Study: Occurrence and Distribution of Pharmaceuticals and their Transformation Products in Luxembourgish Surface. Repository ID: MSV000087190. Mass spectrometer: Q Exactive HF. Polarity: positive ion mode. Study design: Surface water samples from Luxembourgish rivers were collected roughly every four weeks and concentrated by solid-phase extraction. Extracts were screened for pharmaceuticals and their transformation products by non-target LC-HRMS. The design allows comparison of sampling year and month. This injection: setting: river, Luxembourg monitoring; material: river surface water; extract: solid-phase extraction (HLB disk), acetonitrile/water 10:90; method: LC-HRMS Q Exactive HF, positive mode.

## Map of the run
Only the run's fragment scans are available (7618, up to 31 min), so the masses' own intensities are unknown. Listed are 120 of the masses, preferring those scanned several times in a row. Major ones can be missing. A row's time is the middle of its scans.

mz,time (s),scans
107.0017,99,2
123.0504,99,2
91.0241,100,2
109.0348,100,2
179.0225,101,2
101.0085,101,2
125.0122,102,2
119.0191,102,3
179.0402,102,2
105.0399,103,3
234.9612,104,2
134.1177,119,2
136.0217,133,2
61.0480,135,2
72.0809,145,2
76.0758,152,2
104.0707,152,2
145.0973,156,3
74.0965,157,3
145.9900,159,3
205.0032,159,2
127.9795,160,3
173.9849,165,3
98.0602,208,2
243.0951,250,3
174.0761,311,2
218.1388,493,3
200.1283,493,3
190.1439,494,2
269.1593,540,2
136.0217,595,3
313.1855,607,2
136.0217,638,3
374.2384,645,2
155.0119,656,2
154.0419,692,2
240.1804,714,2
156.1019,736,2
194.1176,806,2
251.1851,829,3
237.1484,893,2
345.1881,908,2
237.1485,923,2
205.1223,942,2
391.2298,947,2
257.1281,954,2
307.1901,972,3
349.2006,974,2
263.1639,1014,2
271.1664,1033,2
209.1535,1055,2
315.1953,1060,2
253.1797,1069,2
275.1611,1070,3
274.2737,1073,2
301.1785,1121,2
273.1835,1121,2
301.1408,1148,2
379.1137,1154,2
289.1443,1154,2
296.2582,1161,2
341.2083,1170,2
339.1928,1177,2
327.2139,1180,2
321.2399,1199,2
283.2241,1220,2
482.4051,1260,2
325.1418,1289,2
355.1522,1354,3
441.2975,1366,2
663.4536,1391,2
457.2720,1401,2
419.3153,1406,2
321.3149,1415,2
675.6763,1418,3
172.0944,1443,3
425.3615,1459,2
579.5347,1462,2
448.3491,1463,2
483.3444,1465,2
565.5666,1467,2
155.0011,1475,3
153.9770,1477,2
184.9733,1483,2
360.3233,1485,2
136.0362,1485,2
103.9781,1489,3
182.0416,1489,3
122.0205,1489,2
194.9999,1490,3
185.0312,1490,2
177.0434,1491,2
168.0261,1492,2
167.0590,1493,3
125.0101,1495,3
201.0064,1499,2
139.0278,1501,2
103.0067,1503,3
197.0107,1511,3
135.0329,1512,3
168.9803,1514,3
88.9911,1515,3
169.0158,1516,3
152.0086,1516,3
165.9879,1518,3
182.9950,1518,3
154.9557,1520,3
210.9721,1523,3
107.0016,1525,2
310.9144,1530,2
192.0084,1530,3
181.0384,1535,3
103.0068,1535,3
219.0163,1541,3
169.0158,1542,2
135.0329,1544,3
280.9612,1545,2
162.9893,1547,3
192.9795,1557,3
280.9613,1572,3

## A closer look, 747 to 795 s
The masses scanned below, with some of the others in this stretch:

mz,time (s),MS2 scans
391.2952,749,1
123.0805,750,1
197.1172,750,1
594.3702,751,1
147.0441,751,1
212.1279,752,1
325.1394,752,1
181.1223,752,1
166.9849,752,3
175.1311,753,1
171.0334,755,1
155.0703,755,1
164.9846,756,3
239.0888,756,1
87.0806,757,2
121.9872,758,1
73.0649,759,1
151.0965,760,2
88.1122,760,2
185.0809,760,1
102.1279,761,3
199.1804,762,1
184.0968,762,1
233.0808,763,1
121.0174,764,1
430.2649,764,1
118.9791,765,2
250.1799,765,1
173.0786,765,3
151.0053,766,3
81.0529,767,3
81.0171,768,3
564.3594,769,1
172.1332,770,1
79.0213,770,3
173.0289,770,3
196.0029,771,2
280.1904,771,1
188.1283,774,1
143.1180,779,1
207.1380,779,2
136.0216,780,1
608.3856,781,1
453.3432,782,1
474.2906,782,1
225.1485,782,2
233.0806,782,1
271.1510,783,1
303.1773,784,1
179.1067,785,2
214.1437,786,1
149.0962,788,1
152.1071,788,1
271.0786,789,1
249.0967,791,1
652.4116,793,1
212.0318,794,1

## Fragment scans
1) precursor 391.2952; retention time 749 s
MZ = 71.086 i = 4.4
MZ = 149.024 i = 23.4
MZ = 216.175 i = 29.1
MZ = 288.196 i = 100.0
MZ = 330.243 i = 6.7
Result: C23H39N2O3+ fits the precursor's mass; [M+H]+ of C23H38N2O3. Structure not assigned.
Peak formulas, by exact mass: 330.243 C21H32NO2+ (loss of C2H7NO) | 288.196 C18H26NO2+ | 216.175 C15H22N+ | 149.024 C8H5O3+ | 71.086 C5H11+

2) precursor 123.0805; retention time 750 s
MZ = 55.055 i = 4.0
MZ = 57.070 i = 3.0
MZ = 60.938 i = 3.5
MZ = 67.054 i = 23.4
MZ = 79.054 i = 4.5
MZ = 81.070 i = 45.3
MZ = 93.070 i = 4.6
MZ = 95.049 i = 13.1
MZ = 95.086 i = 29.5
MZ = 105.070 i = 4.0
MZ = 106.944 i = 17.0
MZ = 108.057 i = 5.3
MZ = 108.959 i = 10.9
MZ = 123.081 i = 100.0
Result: Likely formula C8H10O ([M+H]+, ion C8H11O+). Likely class: Phenols.
Peak formulas, by exact mass: 123.081 C8H11O+ (precursor) | 108.057 C7H8O+• | 105.070 C8H9+ (loss of H2O) | 95.086 C7H11+ (loss of CO) | 95.049 C6H7O+ (loss of C2H4) | 93.070 C7H9+ (loss of CH2O) | 81.070 C6H9+ (loss of C2H2O) | 79.054 C6H7+ (loss of C2H4O) | 67.054 C5H7+ (loss of C3H4O) | 57.070 C4H9+ (loss of C4H2O) | 55.055 C4H7+ (loss of C4H4O)
Ranked candidates for C8H10O [M+H]+: 3,4-Xylenol, Cc1ccc(O)cc1C (0.06) | 2-Methylbenzyl alcohol, Cc1ccccc1CO (0.04) | 2,4-dimethylphenol, Cc1ccc(O)c(C)c1 (0.04) | 4-Ethylphenol, CCc1ccc(O)cc1 (0.04) | 2,6-Xylenol, Cc1cccc(C)c1O (0.04) | something else (0.78)

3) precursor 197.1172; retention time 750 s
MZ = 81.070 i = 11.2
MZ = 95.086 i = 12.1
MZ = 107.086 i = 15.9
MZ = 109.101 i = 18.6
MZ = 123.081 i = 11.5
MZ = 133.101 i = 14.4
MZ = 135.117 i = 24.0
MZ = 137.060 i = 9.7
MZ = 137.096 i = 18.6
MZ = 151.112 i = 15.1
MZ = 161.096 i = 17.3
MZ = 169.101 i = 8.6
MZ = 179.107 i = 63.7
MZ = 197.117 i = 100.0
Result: Formula C11H16O3, ion [M+H]+. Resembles Loliolide (CC1(C)CC(O)CC2(C)OC(=O)C=C12) but not peak for peak; possibly an isomer. Compound class: Benzofurans.
Peak formulas, by exact mass: 197.117 C11H17O3+ (precursor) | 179.107 C11H15O2+ (loss of H2O) | 161.096 C11H13O+ (loss of 2 H2O) | 151.112 C10H15O+ (loss of CH2O2) | 137.096 C9H13O+ (loss of C2H4O2) | 137.060 C8H9O2+ (loss of C3H8O) | 135.117 C10H15+ (loss of CH2O3) | 133.101 C10H13+ (loss of CH2O2 + H2O) | 123.081 C8H11O+ (loss of C3H6O2) | 109.101 C8H13+ (loss of C3H4O3) | 107.086 C8H11+ (loss of C3H6O3) | 95.086 C7H11+ | 81.070 C6H9+

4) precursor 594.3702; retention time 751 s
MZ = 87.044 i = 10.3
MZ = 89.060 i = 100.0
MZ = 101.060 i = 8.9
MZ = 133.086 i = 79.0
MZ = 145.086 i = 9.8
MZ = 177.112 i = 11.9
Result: Likely formula C25H52O14 ([M+NH4]+, ion C25H56NO14+). Likely class: Glycerolipids.
Peak formulas, by exact mass: 177.112 C8H17O4+ | 145.086 C7H13O3+ | 133.086 C6H13O3+ | 101.060 C5H9O2+ | 89.060 C4H9O2+ | 87.044 C4H7O2+
Ranked candidates for C25H52O14 [M+NH4]+: OCCOCCOCCOCCOCCOCCOCC(O)COCCOCCOCCOCCOCCO (in silico) (0.07) | OCCOCCOCCOCCOCCOCCOCCOCCOCCOCCOCCOCC(O)CO (in silico) (0.05) | COC(O)COCCOCCOCCOCCOCCOCCOCCOCCOCCOCCOCCO (0.04) | OCCOCCOCCOCCOCCOCCOCCOCC(O)COCCOCCOCCOCCO (in silico) (0.03) | something else (0.81)

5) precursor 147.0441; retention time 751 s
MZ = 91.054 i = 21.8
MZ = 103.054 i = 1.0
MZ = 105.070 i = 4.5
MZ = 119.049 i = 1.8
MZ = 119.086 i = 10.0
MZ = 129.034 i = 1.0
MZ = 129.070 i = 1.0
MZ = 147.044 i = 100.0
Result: Ion formula C9H7O2+; adduct and structure open.
Peak formulas, by exact mass: 147.044 C9H7O2+ (precursor) | 129.034 C9H5O+ (loss of H2O) | 119.049 C8H7O+ (loss of CO) | 103.054 C8H7+ (loss of CO2) | 91.054 C7H7+ (loss of C2O2)

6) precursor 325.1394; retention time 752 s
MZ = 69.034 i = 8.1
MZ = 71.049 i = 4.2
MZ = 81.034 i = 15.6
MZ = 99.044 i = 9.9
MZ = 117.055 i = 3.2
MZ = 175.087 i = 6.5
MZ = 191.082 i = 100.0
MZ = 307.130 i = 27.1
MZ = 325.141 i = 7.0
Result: Likely Quinoxalinedione + 2Methyl +, Cc1cc2[nH]c(=O)c(=O)n(CC(O)C(O)C(O)CO)c2cc1C (C15H20N2O6, [M+H]+). Likely class: Diazanaphthalenes.
Peak formulas, by exact mass: 325.141 C15H21N2O6+ (precursor) | 307.130 C15H19N2O5+ (loss of H2O) | 191.082 C10H11N2O2+ | 175.087 C10H11N2O+ | 99.044 C5H7O2+ | 81.034 C5H5O+ | 71.049 C4H7O+ | 69.034 C4H5O+
Ranked candidates for C15H20N2O6 [M+H]+: Quinoxalinedione + 2Methyl +, Cc1cc2[nH]c(=O)c(=O)n(CC(O)C(O)C(O)CO)c2cc1C (0.84) | something else (0.16)

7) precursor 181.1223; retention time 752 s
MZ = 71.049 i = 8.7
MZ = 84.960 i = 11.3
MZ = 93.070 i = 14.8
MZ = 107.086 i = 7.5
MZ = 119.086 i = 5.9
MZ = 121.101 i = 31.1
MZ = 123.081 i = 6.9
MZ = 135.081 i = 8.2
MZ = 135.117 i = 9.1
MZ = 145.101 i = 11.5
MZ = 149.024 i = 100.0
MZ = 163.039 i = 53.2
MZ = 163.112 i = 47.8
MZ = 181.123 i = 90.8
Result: Ion formula C11H17O2+; adduct and structure open.

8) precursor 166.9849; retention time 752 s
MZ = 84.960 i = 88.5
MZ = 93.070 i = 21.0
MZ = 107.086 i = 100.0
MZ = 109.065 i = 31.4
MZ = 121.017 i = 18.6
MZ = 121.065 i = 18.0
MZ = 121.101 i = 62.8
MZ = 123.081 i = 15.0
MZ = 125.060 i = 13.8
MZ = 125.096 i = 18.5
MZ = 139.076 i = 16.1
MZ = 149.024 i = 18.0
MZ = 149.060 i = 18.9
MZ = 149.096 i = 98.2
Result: No annotation.

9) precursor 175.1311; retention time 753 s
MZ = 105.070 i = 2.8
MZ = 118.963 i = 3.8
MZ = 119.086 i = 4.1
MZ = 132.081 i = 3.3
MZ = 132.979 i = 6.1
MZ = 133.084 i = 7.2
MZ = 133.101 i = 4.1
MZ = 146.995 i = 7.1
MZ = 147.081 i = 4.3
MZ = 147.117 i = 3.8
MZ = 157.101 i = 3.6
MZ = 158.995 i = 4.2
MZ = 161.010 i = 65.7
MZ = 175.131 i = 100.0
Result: Ion formula C12H16N+; adduct and structure open. The selected precursor is its M+1 isotope peak.

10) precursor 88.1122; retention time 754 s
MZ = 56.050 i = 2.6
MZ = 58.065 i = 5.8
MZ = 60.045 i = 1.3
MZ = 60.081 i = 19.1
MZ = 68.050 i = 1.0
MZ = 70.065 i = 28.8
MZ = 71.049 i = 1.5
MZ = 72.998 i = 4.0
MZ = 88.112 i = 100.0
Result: Likely formula C5H13N ([M+H]+, ion C5H14N+).

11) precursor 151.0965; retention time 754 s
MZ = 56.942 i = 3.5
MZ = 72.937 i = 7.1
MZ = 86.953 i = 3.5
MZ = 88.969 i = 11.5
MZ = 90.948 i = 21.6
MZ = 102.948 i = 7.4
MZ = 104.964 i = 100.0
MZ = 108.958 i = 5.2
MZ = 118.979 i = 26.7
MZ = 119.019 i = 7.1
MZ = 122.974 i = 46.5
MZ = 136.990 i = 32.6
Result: Likely formula C6H14O4 ([M+H]+, ion C6H15O4+). Much of the strong signal is not assigned to this ion.

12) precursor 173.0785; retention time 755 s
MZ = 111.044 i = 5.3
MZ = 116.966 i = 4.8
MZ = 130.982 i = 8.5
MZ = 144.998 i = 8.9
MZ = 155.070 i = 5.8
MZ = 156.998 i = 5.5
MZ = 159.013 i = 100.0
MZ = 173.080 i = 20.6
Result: Best ion formula, uncertain: C6H14NaO4+. This ion alone may not settle the call. Much of the strong signal is not assigned to this ion.

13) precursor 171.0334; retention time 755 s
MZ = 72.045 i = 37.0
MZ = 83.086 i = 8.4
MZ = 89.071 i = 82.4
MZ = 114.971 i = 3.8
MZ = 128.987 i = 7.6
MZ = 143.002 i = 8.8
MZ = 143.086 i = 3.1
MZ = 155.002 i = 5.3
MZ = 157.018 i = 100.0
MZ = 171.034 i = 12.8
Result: Likely calcium adduct ion: CaC7H10NNa+.

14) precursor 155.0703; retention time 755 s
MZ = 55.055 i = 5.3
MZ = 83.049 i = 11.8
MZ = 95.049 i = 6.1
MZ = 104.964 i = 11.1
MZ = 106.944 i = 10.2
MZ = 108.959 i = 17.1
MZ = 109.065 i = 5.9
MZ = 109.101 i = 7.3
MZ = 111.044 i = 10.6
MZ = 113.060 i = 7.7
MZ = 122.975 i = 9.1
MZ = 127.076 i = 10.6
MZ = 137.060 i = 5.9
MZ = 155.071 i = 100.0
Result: Ion formula C8H11O3+; adduct and structure open. May be an in-source fragment.
Peak formulas, by exact mass: 155.071 C8H11O3+ (precursor) | 137.060 C8H9O2+ (loss of H2O) | 127.076 C7H11O2+ (loss of CO) | 113.060 C6H9O2+ (loss of C2H2O) | 111.044 C6H7O2+ (loss of C2H4O) | 109.065 C7H9O+ (loss of CH2O2) | 95.049 C6H7O+ (loss of C2H4O2) | 83.049 C5H7O+ (loss of C3H4O2) | 55.055 C4H7+

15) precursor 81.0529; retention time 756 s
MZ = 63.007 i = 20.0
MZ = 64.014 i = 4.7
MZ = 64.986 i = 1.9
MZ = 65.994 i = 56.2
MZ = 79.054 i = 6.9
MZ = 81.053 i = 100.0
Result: Best ion formula, uncertain: C5H6N+. The selected precursor is its M+1 isotope peak.

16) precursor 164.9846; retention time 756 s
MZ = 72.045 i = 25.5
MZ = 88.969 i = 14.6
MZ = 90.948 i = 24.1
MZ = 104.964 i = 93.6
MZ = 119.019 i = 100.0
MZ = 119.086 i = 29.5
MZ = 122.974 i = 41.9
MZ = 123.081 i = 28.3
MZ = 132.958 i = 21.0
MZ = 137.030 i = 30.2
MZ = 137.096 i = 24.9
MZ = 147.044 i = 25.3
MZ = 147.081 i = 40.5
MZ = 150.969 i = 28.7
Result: Likely iron adduct ion: FeC3H9O4+. This scan alone may not settle the call.

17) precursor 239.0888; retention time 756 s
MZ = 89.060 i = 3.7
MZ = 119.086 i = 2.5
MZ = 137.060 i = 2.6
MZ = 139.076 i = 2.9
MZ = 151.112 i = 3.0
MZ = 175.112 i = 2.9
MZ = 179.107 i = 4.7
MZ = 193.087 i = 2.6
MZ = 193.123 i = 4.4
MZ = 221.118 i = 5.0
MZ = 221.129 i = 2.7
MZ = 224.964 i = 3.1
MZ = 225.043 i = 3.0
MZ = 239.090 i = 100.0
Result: Ion formula C10H16NaO5+; adduct and structure open. This ion alone may not settle the call.

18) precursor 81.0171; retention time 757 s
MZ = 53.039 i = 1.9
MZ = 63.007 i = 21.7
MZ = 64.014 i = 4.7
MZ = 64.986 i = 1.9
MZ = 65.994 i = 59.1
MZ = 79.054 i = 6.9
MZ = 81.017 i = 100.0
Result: Mass differences fit H2O to 63.007.

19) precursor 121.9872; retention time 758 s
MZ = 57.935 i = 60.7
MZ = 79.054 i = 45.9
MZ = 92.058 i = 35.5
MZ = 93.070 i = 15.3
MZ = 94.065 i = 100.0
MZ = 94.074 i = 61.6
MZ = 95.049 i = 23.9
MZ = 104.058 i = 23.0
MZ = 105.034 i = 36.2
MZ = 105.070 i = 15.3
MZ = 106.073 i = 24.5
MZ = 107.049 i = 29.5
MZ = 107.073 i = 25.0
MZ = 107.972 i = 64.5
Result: Unassigned.

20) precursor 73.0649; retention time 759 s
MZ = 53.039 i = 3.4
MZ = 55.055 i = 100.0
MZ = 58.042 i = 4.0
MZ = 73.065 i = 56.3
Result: Likely formula C4H8O ([M+H]+, ion C4H9O+). Likely class: Organooxygen compounds.
Peak formulas, by exact mass: 73.065 C4H9O+ (precursor) | 55.055 C4H7+ (loss of H2O)
Ranked candidates for C4H8O [M+H]+: Butanone, CCC(C)=O (0.47) | 2-methylpropanal, CC(C)C=O (0.11) | something else (0.42)

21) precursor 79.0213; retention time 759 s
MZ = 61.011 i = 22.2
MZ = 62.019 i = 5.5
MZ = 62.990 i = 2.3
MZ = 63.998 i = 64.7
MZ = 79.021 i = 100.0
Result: Best structure, with high confidence: Dimethyl sulfoxide, C[S+](C)[O-] (C2H6OS, [M+H]+).
Peak formulas, by exact mass: 79.021 C2H7OS+ (precursor) | 61.011 C2H5S+ (loss of H2O)
Ranked candidates for C2H6OS [M+H]+: Dimethyl sulfoxide, C[S+](C)[O-] (0.90) | something else (0.10)

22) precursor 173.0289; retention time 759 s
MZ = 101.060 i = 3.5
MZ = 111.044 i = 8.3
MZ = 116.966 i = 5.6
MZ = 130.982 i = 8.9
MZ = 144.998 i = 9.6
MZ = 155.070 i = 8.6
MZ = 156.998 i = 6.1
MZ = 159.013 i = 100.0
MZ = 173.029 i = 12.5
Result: No confident match or formula.

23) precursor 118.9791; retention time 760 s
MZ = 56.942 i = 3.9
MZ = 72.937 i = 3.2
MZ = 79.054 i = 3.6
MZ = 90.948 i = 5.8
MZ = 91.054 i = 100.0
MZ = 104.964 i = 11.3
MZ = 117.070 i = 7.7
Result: No annotation.

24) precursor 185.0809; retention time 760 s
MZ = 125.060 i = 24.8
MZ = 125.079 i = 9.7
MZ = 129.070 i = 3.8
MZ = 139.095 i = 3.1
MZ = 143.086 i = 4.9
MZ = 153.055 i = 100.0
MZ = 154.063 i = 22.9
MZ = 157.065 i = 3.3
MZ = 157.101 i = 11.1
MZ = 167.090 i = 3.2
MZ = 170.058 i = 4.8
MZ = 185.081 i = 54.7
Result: Likely 3,4,5-Trimethoxyphenol, COc1cc(O)cc(OC)c1OC or a close isomer (C9H12O4, [M+H]+). Likely class: Phenols.
Peak formulas, by exact mass: 185.081 C9H13O4+ (precursor) | 154.063 C8H10O3+• | 153.055 C8H9O3+ (loss of CH4O) | 125.060 C7H9O2+ (loss of C2H4O2)
Ranked candidates for C9H12O4 [M+H]+: 3,4,5-Trimethoxyphenol, COc1cc(O)cc(OC)c1OC (0.33) | 2,4,5-trimethoxyphenol, COc1cc(OC)c(OC)cc1O (0.15) | 2,3,5-trimethoxyphenol, COc1cc(O)c(OC)c(OC)c1 (0.04) | 2,4,6-Trimethoxyphenol, COc1cc(OC)c(O)c(OC)c1 (0.04) | something else (0.44)

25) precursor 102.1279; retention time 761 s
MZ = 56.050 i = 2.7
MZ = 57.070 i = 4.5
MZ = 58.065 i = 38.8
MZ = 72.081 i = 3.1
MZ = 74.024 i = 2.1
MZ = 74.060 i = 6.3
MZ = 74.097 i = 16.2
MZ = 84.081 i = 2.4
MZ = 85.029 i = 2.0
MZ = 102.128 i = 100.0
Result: Tentatively Triethylamine, CCN(CC)CC (C6H15N, [M+H]+). Likely class: Organonitrogen compounds.
Peak formulas, by exact mass: 102.128 C6H16N+ (precursor) | 74.097 C4H12N+ (loss of C2H4) | 72.081 C4H10N+ (loss of C2H6) | 58.065 C3H8N+ (loss of C3H8) | 57.070 C4H9+ (loss of C2H7N)
Ranked candidates for C6H15N [M+H]+: Triethylamine, CCN(CC)CC (0.54) | something else (0.46)

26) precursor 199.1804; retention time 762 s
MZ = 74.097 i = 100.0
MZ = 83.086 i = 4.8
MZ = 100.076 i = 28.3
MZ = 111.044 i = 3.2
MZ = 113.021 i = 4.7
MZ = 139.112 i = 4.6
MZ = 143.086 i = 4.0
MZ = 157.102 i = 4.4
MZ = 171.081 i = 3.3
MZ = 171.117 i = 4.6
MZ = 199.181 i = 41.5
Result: [M+H]+ of C11H22N2O; a weak lead is 3-cyclohexyl-1,1-diethylurea, CCN(CC)C(=O)NC1CCCCC1 or something close to it. Likely class: Organic carbonic acids and derivatives.
Peak formulas, by exact mass: 199.181 C11H23N2O+ (precursor) | 139.112 C9H15O+ (loss of C2H8N2) | 100.076 C5H10NO+ (loss of C6H13N) | 83.086 C6H11+ | 74.097 C4H12N+
Ranked candidates for C11H22N2O [M+H]+: 3-cyclohexyl-1,1-diethylurea, CCN(CC)C(=O)NC1CCCCC1 (0.27) | something else (0.73)

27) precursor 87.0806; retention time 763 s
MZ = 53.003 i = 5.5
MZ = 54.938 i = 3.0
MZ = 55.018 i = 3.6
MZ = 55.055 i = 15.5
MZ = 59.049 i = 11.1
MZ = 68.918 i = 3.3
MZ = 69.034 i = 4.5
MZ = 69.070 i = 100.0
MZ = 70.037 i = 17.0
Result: Likely formula C5H10O ([M+H]+, ion C5H11O+). Likely class: Organooxygen compounds.
Peak formulas, by exact mass: 69.070 C5H9+ (loss of H2O) | 59.049 C3H7O+ (loss of C2H4) | 55.055 C4H7+ (loss of CH4O)
Ranked candidates for C5H10O [M+H]+: Pentanal, CCCCC=O (0.37) | Isovaleraldehyde, CC(C)CC=O (0.07) | 2-methylbutanal, CCC(C)C=O (0.06) | 2-methyl-3-buten-2-ol, C=CC(C)(C)O (0.05) | something else (0.45)

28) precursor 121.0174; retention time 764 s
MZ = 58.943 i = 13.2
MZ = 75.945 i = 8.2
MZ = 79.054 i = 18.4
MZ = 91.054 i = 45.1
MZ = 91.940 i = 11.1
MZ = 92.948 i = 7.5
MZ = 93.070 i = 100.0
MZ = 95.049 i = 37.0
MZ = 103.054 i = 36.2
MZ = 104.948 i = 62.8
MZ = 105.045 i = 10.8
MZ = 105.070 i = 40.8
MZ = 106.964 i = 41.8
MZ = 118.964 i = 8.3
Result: Unknown.

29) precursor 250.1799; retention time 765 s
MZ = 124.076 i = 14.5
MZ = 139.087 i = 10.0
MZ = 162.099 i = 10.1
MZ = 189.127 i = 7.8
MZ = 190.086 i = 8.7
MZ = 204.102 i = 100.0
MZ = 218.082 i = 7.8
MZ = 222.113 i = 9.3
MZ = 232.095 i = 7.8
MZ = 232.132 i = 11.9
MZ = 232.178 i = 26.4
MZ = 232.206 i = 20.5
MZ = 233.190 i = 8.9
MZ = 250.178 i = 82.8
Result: Best ion formula, uncertain: C15H24NO2+. This scan alone may not settle the call.

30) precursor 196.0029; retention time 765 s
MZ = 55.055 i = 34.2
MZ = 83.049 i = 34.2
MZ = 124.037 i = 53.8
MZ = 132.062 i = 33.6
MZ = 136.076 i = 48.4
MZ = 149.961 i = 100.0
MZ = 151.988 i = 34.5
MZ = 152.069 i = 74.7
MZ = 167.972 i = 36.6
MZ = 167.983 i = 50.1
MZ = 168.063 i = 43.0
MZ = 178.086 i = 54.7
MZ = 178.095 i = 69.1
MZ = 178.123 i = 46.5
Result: Likely iron adduct ion: FeC4H12O5+. This scan alone may not settle the call.

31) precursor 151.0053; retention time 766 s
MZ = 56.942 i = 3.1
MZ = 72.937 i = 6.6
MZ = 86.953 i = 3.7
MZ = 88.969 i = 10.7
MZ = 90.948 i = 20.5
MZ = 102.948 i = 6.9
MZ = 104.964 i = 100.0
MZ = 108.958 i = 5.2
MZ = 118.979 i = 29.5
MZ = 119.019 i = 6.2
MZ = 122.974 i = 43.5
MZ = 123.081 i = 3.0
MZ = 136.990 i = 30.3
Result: Reads as inorganic or metal-containing ion.

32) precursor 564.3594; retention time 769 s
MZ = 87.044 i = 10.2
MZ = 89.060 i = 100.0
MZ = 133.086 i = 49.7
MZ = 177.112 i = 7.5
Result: C24H50O13, [M+NH4]+: dodecaethylene glycol or an isomer (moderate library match). OCCOCCOCCOCCOCCOCCOCCOCCOCCOCCOCCOCCO. (Organic oxygen compounds / Organooxygen compounds).
Peak formulas, by exact mass: 177.112 C8H17O4+ | 133.086 C6H13O3+ | 89.060 C4H9O2+ | 87.044 C4H7O2+

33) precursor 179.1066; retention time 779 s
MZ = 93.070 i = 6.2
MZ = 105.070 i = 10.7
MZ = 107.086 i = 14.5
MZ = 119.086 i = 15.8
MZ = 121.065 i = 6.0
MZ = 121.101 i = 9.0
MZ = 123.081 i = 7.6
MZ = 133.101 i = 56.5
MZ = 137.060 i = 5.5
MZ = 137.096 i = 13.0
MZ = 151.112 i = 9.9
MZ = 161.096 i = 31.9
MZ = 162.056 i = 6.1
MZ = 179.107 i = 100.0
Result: Ion formula C11H15O2+; adduct and structure open.
Peak formulas, by exact mass: 179.107 C11H15O2+ (precursor) | 161.096 C11H13O+ (loss of H2O) | 151.112 C10H15O+ (loss of CO) | 137.096 C9H13O+ (loss of C2H2O) | 137.060 C8H9O2+ (loss of C3H6) | 133.101 C10H13+ (loss of CH2O2) | 123.081 C8H11O+ (loss of C3H4O) | 121.101 C9H13+ (loss of C2H2O2) | 121.065 C8H9O+ (loss of C3H6O) | 119.086 C9H11+ (loss of C2H4O2) | 107.086 C8H11+ (loss of C3H4O2) | 105.070 C8H9+ (loss of C3H6O2) | 93.070 C7H9+ (loss of C4H6O2)

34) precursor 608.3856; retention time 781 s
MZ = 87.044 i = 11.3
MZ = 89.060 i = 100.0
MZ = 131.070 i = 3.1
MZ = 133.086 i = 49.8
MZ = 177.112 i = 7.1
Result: C26H54O14, [M+NH4]+: HO-PEG13-OH or an isomer (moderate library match). OCCOCCOCCOCCOCCOCCOCCOCCOCCOCCOCCOCCOCCO.
Peak formulas, by exact mass: 177.112 C8H17O4+ | 133.086 C6H13O3+ | 89.060 C4H9O2+ | 87.044 C4H7O2+

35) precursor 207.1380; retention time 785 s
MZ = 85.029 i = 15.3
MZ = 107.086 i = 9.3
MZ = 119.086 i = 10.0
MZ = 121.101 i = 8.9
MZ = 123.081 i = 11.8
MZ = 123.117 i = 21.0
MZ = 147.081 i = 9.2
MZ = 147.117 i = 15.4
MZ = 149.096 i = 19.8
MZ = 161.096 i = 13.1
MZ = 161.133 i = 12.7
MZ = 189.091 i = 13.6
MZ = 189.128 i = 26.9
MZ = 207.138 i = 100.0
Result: Ion formula C13H19O2+; adduct and structure open.
Peak formulas, by exact mass: 207.138 C13H19O2+ (precursor) | 189.128 C13H17O+ (loss of H2O) | 161.133 C12H17+ (loss of CH2O2) | 161.096 C11H13O+ (loss of C2H6O) | 149.096 C10H13O+ (loss of C3H6O) | 147.117 C11H15+ (loss of C2H4O2) | 147.081 C10H11O+ (loss of C3H8O) | 123.117 C9H15+ (loss of C4H4O2) | 123.081 C8H11O+ (loss of C5H8O) | 121.101 C9H13+ (loss of C4H6O2) | 119.086 C9H11+ (loss of C4H8O2) | 107.086 C8H11+ | 85.029 C4H5O2+

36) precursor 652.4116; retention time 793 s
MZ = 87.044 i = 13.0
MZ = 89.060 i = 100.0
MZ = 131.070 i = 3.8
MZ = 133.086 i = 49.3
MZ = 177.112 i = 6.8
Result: Formula C28H58O15, ion [M+NH4]+. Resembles HO-PEG14-OH (C(COCCO)OCCOCCOCCOCCOCCOCCOCCOCCOCCOCCOCCOCCO) but not peak for peak; possibly an isomer.
Peak formulas, by exact mass: 177.112 C8H17O4+ | 133.086 C6H13O3+ | 131.070 C6H11O3+ | 89.060 C4H9O2+ | 87.044 C4H7O2+

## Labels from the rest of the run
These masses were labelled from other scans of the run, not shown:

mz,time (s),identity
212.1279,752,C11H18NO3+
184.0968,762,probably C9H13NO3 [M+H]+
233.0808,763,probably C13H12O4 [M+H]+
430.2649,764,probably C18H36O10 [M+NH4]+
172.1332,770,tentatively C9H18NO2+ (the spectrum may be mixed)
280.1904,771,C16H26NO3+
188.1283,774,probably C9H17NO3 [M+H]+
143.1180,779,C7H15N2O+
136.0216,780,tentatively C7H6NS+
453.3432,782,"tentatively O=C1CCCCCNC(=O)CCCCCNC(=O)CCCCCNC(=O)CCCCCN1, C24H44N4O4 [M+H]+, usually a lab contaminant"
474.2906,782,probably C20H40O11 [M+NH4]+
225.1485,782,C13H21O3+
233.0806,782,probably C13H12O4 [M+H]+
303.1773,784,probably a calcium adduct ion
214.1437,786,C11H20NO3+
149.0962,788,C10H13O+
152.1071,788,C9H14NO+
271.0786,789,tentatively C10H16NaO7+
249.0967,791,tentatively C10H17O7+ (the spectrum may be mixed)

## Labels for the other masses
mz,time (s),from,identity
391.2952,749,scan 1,probably C23H38N2O3 [M+H]+
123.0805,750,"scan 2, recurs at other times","probably C8H10O [M+H]+ (perhaps background, or a peak's tail)"
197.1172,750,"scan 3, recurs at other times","tentatively Loliolide or an isomer, C11H16O3 [M+H]+ (perhaps background, or a peak's tail)"
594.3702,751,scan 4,"probably C25H52O14 [M+NH4]+, in a PEG-type series, so probably a contaminant"
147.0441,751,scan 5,C9H7O2+
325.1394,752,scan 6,"likely Quinoxalinedione + 2Methyl +, C15H20N2O6 [M+H]+"
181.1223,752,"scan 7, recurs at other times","probably C11H17O2+ (perhaps background, or a peak's tail)"
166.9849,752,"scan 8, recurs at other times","no label (perhaps background, or a peak's tail)"
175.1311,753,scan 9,perhaps an isotope peak of C12H16N+
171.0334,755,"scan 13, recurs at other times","probably a calcium adduct ion (perhaps background, or a peak's tail)"
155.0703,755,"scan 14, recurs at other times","C8H11O3+ (perhaps background, or a peak's tail)"
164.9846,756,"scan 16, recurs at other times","probably an iron adduct ion (perhaps background, or a peak's tail)"
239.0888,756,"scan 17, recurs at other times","probably C10H16NaO5+ (perhaps background, or a peak's tail)"
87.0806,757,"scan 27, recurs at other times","probably C5H10O [M+H]+ (perhaps background, or a peak's tail)"
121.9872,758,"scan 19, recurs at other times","no label (perhaps background, or a peak's tail)"
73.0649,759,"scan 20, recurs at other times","probably C4H8O [M+H]+ (perhaps background, or a peak's tail)"
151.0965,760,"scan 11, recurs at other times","probably C6H14O4 [M+H]+ (the spectrum may be mixed) (perhaps background, or a peak's tail)"
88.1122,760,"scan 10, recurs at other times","probably C5H13N [M+H]+ (perhaps background, or a peak's tail)"
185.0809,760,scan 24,"likely 3,4,5-Trimethoxyphenol or an isomer, C9H12O4 [M+H]+"
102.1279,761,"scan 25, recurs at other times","tentatively Triethylamine, C6H15N [M+H]+, usually a lab contaminant (perhaps background, or a peak's tail)"
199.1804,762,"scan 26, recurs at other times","tentatively 3-cyclohexyl-1,1-diethylurea or an isomer, C11H22N2O [M+H]+ (perhaps background, or a peak's tail)"
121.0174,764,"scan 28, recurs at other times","no label (perhaps background, or a peak's tail)"
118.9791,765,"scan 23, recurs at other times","no label (perhaps background, or a peak's tail)"
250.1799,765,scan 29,tentatively C15H24NO2+
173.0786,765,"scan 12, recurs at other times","tentatively C6H14NaO4+ (the spectrum may be mixed) (perhaps background, or a peak's tail)"
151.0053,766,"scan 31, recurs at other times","probably an inorganic or metal-containing ion (perhaps background, or a peak's tail)"
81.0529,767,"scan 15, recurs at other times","perhaps an isotope peak of C5H6N+ (perhaps background, or a peak's tail)"
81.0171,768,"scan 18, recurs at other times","no label (perhaps background, or a peak's tail)"
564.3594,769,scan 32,"tentatively dodecaethylene glycol or an isomer, C24H50O13 [M+NH4]+, usually a lab contaminant"
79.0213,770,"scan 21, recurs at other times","Dimethyl sulfoxide, C2H6OS [M+H]+, usually a lab contaminant (perhaps background, or a peak's tail)"
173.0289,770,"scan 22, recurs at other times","no label (perhaps background, or a peak's tail)"
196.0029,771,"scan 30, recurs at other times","probably an iron adduct ion (perhaps background, or a peak's tail)"
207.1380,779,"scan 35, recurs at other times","C13H19O2+ (perhaps background, or a peak's tail)"
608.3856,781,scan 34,"tentatively HO-PEG13-OH or an isomer, C26H54O14 [M+NH4]+, usually a lab contaminant"
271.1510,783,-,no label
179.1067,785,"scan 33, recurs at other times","C11H15O2+ (perhaps background, or a peak's tail)"
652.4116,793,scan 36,"tentatively HO-PEG14-OH or an isomer, C28H58O15 [M+NH4]+, usually a lab contaminant"
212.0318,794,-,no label